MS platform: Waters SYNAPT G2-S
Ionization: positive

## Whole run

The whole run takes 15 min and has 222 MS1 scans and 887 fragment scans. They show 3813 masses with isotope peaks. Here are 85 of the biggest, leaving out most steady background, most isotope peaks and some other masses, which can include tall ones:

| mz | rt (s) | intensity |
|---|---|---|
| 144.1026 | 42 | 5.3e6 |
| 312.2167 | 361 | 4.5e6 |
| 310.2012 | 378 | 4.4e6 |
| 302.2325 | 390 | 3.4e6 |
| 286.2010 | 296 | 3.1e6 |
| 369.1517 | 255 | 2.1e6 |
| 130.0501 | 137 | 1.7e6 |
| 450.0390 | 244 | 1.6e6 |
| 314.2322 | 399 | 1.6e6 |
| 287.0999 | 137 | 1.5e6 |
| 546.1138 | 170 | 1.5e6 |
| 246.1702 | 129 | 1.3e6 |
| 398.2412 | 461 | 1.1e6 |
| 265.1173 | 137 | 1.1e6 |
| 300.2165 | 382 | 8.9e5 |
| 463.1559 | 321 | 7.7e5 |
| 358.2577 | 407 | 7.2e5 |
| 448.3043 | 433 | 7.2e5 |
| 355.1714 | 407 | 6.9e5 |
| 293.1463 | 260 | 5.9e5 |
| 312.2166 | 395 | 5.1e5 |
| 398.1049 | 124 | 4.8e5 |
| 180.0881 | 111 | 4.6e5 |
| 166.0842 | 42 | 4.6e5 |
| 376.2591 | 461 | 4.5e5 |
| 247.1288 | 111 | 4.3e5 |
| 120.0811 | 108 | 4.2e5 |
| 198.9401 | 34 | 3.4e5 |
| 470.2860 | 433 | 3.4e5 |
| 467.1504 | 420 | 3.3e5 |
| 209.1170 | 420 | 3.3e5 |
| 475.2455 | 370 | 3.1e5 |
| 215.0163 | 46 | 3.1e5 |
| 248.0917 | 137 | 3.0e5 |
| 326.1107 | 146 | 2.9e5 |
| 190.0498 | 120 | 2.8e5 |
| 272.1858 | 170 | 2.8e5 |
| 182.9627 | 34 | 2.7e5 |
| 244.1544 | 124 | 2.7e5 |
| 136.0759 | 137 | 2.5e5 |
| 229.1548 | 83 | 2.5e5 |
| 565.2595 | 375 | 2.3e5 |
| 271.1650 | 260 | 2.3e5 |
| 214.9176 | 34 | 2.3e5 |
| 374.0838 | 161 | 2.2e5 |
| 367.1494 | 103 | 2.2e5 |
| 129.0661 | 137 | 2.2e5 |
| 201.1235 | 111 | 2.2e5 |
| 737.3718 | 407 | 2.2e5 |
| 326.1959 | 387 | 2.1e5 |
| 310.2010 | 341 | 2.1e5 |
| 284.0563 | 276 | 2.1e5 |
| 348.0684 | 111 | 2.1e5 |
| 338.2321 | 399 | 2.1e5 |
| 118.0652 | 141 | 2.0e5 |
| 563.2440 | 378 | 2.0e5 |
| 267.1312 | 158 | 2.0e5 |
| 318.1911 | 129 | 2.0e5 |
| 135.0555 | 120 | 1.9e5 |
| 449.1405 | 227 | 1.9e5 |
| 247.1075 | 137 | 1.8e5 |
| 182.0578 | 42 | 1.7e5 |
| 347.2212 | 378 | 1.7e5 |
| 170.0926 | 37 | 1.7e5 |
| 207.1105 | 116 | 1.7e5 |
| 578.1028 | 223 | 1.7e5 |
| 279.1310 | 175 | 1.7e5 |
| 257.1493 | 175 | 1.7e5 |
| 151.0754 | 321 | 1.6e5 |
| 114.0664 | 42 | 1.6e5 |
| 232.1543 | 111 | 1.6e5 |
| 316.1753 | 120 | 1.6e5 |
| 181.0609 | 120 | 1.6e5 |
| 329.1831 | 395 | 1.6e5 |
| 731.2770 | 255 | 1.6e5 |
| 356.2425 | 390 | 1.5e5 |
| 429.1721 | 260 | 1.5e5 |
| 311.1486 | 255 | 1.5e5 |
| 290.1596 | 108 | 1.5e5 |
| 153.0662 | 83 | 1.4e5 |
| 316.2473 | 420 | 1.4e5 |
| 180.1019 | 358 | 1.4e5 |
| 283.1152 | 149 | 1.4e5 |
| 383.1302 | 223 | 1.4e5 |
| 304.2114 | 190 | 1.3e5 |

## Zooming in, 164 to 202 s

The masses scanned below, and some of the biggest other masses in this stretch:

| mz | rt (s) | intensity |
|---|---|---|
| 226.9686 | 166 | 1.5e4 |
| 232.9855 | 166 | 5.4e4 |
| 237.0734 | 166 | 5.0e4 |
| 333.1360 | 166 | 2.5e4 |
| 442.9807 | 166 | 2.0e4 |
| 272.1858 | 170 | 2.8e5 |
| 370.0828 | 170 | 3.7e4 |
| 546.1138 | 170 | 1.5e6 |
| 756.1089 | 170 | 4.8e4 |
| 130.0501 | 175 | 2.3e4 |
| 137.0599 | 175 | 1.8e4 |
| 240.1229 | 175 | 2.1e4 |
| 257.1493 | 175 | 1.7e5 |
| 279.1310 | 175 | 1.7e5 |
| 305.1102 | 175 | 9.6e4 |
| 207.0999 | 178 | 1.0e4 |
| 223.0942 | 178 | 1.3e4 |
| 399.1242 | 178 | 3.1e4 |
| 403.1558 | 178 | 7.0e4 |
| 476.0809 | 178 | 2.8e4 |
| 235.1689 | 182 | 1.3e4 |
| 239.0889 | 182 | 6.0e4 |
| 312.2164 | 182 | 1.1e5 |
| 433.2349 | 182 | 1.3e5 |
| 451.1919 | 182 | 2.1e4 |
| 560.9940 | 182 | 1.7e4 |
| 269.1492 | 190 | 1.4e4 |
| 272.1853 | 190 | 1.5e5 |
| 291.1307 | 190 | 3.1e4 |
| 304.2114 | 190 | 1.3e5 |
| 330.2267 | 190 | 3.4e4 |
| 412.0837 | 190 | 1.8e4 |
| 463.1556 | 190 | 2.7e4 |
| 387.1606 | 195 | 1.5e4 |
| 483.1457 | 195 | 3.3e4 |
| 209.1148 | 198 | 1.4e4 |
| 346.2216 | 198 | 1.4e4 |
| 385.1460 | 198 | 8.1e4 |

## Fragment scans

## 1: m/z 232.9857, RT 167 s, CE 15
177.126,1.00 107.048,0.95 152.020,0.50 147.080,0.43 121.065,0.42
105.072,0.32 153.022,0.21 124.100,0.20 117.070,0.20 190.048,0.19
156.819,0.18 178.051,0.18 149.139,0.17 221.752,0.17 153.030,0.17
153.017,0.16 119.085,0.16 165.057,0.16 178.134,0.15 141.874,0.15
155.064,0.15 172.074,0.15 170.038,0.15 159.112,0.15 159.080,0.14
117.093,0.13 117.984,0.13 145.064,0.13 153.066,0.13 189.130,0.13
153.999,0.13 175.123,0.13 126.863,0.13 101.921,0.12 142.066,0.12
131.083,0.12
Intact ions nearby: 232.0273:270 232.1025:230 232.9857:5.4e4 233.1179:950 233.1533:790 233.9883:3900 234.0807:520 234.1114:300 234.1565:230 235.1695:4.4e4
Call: Losses from the precursor: SO3 to 153.030.

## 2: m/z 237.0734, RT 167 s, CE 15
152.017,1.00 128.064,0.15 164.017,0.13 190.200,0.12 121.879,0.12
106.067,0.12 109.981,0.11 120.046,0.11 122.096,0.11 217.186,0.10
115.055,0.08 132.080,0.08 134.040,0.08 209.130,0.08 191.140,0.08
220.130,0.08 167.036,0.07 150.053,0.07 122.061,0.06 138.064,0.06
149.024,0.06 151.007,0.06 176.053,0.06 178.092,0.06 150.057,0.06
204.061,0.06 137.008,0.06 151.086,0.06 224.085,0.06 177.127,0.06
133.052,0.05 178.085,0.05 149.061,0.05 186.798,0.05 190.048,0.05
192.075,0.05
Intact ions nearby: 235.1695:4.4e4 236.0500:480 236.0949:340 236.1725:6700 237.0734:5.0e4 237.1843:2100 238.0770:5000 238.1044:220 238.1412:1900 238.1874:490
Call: No confident match or formula.

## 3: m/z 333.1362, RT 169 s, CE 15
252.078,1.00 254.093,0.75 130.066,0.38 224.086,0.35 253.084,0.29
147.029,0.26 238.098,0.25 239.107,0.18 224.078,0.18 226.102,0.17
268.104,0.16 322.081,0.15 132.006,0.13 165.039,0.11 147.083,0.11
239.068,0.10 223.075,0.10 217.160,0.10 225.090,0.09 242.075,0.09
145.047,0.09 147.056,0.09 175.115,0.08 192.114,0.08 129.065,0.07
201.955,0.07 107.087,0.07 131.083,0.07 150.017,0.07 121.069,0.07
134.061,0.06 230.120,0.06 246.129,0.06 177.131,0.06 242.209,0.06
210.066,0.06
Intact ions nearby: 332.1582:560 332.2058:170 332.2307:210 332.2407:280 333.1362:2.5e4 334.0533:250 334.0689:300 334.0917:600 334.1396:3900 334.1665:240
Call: Low-mass fragments fit 130.066 C9H8N+, 107.087 C8H11+. Commonly read as 130.066 (indole methylene), though other structures fit.

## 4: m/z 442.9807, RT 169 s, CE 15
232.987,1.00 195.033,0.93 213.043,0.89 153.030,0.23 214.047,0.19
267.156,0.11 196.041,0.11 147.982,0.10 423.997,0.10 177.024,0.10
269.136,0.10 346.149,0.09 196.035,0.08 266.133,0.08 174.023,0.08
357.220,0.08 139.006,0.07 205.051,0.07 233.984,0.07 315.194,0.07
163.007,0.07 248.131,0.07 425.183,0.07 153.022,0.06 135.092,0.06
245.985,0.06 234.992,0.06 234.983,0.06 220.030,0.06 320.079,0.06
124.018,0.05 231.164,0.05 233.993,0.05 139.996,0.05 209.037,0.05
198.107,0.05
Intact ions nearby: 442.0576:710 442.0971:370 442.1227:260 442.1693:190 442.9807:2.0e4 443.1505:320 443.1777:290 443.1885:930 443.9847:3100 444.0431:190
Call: Likely inorganic or metal-containing ion. A better scan would help confirm this. Confidence 0.78.

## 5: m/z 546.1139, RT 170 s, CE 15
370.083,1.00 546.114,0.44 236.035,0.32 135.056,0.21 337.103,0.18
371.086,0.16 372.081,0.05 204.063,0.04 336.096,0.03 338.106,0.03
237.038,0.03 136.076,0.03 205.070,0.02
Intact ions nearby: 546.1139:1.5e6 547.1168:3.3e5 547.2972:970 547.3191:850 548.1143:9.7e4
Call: Likely formula C22H22F3N3O8S ([M+H]+, ion C22H23F3N3O8S+). Confidence 0.97.
Ranked candidates for C22H22F3N3O8S [M+H]+:
- Cc1c(OCC(F)(F)F)ccnc1CSc1nc2ccc(OC3OC(C(=O)O)C(O)C(O)C3O)cc2[nH]1 45%
- Cc1c(OCC(F)(F)F)ccnc1CSc1nc2c(OC3OC(C(=O)O)C(O)C(O)C3O)cccc2[nH]1 (in silico) 4%
- Cc1c(OCC(F)(F)F)ccnc1CSc1nc2c(O)cccc2n1C1OC(C(=O)O)C(O)C(O)C1O (in silico) 3%
- something else 48%

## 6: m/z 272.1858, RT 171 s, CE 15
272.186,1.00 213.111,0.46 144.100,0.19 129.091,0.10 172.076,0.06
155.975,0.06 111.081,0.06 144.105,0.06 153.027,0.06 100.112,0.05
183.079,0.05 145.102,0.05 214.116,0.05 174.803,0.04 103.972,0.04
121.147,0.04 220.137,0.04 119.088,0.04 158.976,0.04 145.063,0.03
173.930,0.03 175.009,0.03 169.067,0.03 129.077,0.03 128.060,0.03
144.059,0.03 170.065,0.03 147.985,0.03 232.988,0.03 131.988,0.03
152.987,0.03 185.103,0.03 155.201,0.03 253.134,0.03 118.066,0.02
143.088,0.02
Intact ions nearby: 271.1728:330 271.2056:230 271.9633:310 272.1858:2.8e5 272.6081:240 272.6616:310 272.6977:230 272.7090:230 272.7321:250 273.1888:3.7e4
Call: Tentatively the lipid CAR 7:1 (C14H25NO4, [M+H]+). Confidence 0.58.
Peak formulas, by exact mass:
- m/z 272.186 precursor
- m/z 213.111 C11H17O4+ (loss of C3H9N)
- m/z 129.091 C7H13O2+ (loss of C7H13NO2)
- m/z 118.066 C8H8N+
- m/z 111.081 C7H11O+ (loss of C7H15NO3)
- m/z 100.112 C6H14N+ (loss of C8H12O4)

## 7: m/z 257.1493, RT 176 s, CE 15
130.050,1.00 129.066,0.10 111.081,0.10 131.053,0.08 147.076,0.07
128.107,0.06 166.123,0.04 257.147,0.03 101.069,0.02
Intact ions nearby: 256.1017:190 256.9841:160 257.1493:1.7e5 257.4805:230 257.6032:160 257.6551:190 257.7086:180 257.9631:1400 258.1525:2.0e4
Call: Likely formula C12H20N2O4 ([M+H]+, ion C12H21N2O4+). Confidence 0.94. Class: Carboxylic acids and derivatives.
Peak formulas, by exact mass:
- m/z 257.147 precursor
- m/z 147.076 C5H11N2O3+ (loss of C7H10O)
- m/z 130.050 C5H8NO3+ (loss of C7H13NO)
- m/z 129.066 C5H9N2O2+ (loss of C7H12O2)
- m/z 128.107 C7H14NO+ (loss of C5H7NO3)
- m/z 111.081 C7H11O+ (loss of C5H10N2O3)
Ranked candidates for C12H20N2O4 [M+H]+:
- C=CCCCCC(=O)NC(CCC(N)=O)C(=O)O (in silico) 8%
- N(2)-[(2E)-3-methylhex-2-enoyl]-glutamine, CCCC(C)=CC(=O)NC(CCC(N)=O)C(=O)O 3%
- something else 89%

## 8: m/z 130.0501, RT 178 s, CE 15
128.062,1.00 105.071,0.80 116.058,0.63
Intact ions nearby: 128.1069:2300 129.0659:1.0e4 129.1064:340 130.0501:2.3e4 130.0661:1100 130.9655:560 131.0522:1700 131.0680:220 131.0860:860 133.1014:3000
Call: Appears at about the same time as scan 7, whose fragments include this mass, so it may be a piece broken off in the ion source. From this scan alone: Ion formula probably C5H8NO3+. May be an in-source fragment. Some main peaks are unassigned, so the spectrum may be mixed.

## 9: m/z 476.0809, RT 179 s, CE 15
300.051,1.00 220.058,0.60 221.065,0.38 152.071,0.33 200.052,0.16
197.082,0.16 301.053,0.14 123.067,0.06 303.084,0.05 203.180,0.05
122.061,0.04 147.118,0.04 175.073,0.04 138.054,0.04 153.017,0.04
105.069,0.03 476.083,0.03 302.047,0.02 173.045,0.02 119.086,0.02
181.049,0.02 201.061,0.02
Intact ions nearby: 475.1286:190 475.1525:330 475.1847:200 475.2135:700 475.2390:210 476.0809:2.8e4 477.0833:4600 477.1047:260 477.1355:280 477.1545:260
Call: Losses from the precursor: C6H8O6 to 300.051. Tentative formulas, best first: C21H18NO12+, score 0.37.

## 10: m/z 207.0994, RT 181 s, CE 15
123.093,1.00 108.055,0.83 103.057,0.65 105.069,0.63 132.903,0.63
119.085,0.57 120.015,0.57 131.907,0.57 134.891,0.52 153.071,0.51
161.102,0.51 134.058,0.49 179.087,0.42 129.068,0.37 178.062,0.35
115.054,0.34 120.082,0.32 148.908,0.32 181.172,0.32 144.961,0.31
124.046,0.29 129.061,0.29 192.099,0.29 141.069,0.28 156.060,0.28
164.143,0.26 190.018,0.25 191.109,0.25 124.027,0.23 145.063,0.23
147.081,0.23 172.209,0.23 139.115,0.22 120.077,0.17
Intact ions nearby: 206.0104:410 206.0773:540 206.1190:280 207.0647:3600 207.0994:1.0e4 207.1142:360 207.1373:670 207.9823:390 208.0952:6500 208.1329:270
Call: Unknown.

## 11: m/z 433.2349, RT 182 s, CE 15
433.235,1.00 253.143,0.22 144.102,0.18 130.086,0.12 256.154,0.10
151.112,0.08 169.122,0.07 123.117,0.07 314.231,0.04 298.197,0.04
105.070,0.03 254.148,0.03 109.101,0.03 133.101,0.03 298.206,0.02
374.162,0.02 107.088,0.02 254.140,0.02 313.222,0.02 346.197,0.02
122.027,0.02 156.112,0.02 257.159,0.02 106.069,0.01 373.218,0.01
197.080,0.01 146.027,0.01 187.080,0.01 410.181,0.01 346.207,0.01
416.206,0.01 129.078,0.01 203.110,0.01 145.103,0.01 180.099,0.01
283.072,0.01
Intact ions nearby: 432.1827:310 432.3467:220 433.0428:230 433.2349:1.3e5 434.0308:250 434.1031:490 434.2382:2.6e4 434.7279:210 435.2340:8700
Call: Ion formula probably C20H37N2O6S+. Confidence 0.74.
Peak formulas, by exact mass:
- m/z 433.235 precursor
- m/z 374.162 C17H28NO6S+ (loss of C3H9N)
- m/z 373.218 C18H33N2O4S+ (loss of C2H4O2)
- m/z 346.207 C17H32NO4S+ (loss of C3H5NO2)
- m/z 314.231 C17H32NO4+ (loss of C3H5NO2S)
- m/z 313.222 C18H33O2S+ (loss of C2H4N2O4)
- m/z 256.154 C13H22NO4+ (loss of C7H15NO2S)
- m/z 254.140 C13H20NO4+ (loss of C7H17NO2S)
- m/z 253.143 C14H21O4+ (loss of C6H16N2O2S)
- m/z 203.110 C10H19O2S+
- m/z 197.080 C10H13O4+
- m/z 187.080 C9H15O2S+
- m/z 169.122 C10H17O2+
- m/z 151.112 C10H15O+
- m/z 146.027 C5H8NO2S+
- m/z 144.102 C7H14NO2+
- m/z 133.101 C10H13+
- m/z 130.086 C6H12NO2+
- m/z 123.117 C9H15+
- m/z 122.027 C3H8NO2S+
- m/z 109.101 C8H13+
- m/z 106.069 C4H12NS+
- m/z 105.070 C8H9+

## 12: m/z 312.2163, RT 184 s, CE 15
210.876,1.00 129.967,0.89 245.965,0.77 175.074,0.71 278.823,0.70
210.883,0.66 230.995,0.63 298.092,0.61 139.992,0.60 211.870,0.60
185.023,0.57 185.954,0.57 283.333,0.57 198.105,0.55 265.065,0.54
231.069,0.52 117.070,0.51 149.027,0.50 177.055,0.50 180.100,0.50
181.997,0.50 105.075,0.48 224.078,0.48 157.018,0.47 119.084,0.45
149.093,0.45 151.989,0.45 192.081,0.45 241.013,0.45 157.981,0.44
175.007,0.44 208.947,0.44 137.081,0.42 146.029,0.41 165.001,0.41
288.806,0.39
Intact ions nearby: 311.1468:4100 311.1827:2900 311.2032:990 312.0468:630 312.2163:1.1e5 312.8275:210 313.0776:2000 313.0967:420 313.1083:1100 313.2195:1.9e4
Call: Ion formula C17H30NO4+; adduct and structure open. A better scan would help confirm this. Some main peaks are unassigned, so the spectrum may be mixed.

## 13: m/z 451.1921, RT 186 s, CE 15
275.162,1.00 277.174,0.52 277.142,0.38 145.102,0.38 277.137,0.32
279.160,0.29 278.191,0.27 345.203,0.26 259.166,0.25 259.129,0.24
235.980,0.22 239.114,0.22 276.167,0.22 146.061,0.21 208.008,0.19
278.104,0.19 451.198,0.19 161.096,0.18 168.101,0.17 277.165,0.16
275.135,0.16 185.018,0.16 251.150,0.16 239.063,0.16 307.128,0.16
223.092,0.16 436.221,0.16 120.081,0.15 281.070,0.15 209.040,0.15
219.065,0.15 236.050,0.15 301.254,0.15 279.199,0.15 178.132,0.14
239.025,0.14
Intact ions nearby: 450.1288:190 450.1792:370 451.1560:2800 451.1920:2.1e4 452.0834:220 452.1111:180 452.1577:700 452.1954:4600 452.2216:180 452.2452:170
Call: Losses from the precursor: C6H8O6 to 275.162. Low-mass fragments fit 145.102 C11H13+, 120.081 C8H10N+. Commonly read as 120.081 (phenylalanine immonium), though other structures fit.

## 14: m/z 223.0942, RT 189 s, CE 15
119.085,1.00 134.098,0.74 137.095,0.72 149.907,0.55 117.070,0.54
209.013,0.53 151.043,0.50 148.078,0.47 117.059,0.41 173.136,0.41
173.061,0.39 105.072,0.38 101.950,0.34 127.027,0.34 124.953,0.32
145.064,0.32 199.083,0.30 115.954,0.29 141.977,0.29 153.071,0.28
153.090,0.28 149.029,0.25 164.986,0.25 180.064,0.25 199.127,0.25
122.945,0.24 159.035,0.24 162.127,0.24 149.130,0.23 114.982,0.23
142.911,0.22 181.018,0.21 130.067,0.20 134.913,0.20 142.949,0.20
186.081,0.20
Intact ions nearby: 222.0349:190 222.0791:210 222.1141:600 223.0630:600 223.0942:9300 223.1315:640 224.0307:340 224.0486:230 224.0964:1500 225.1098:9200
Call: Losses from the precursor: C3H2O3 to 137.095.

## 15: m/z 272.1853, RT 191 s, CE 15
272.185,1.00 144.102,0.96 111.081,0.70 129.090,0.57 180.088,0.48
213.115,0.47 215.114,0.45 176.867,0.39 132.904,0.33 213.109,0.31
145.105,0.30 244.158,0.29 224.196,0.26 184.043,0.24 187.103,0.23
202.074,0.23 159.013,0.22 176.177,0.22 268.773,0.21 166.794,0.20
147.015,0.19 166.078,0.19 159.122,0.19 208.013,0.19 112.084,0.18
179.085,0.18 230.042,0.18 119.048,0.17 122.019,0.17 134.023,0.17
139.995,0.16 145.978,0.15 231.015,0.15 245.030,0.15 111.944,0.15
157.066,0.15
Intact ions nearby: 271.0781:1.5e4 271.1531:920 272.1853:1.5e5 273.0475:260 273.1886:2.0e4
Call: Ion formula probably C14H26NO4+. Some main peaks are unassigned, so the spectrum may be mixed.

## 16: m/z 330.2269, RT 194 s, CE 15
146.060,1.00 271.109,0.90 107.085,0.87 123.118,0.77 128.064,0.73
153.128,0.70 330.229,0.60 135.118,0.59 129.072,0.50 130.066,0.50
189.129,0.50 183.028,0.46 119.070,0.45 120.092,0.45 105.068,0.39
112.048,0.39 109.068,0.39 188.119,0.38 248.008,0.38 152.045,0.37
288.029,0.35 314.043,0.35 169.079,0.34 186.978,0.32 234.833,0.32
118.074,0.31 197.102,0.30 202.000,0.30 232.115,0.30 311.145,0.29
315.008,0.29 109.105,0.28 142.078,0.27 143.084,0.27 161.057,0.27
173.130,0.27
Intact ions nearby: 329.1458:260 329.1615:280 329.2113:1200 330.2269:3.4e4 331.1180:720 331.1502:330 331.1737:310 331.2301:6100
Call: Ion formula probably C17H32NO5+. A better scan would help confirm this. Some main peaks are unassigned, so the spectrum may be mixed.

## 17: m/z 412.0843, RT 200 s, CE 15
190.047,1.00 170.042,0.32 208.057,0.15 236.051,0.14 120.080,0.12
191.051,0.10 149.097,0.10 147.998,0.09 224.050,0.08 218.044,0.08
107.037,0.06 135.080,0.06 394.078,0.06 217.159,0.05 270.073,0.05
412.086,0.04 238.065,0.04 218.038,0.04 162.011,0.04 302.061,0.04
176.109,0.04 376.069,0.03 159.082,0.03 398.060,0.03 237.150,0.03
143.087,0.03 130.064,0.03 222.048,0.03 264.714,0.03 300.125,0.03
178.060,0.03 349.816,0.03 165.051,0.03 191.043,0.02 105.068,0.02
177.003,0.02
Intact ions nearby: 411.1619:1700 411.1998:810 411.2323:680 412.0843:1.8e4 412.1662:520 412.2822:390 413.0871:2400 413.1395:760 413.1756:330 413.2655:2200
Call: Losses from the precursor: C6H8O6 to 236.051. Low-mass fragments fit 149.097 C10H13O+.

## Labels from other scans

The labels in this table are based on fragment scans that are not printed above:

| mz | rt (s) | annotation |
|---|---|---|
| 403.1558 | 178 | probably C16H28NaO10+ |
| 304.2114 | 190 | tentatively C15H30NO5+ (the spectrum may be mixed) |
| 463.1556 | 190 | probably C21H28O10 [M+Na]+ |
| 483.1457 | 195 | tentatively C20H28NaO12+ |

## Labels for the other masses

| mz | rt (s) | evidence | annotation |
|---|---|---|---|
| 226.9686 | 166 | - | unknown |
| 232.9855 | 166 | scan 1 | unknown |
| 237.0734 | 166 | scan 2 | unknown |
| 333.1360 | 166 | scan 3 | unknown |
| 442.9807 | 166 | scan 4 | probably an inorganic or metal-containing ion |
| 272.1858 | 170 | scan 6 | tentatively CAR 7:1, C14H25NO4 [M+H]+ |
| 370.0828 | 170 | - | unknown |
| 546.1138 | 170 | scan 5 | probably C22H22F3N3O8S [M+H]+ |
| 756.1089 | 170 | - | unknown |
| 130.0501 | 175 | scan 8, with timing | C5H8NO3+, probably an in-source fragment of the molecule that gives 257.1493 (C12H20N2O4) |
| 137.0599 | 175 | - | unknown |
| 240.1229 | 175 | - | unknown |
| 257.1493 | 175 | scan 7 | probably C12H20N2O4 [M+H]+ |
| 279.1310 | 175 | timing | probably [M+Na]+ of the molecule that gives 257.1493 (C12H20N2O4) |
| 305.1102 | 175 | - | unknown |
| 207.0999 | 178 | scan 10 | unknown |
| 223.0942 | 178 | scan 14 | unknown |
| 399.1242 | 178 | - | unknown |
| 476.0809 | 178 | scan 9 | unknown |
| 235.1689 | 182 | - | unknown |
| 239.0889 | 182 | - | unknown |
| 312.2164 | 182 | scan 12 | probably C17H30NO4+ (the spectrum may be mixed) |
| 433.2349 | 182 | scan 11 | tentatively C20H37N2O6S+ |
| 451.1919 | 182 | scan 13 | unknown |
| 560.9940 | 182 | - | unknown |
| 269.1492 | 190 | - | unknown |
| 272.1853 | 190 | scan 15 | tentatively C14H26NO4+ (the spectrum may be mixed) |
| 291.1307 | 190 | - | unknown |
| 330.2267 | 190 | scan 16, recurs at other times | tentatively C17H32NO5+ (the spectrum may be mixed) (perhaps background, or a peak's tail) |
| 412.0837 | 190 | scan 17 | unknown |
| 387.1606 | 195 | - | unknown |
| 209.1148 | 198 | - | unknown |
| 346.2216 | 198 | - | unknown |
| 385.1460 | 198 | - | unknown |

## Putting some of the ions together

- At 175 s, 3 masses probably come from one molecule, C12H20N2O4: 257.1493 [M+H]+, 279.1310 [M+Na]+ and 130.0501 fragment.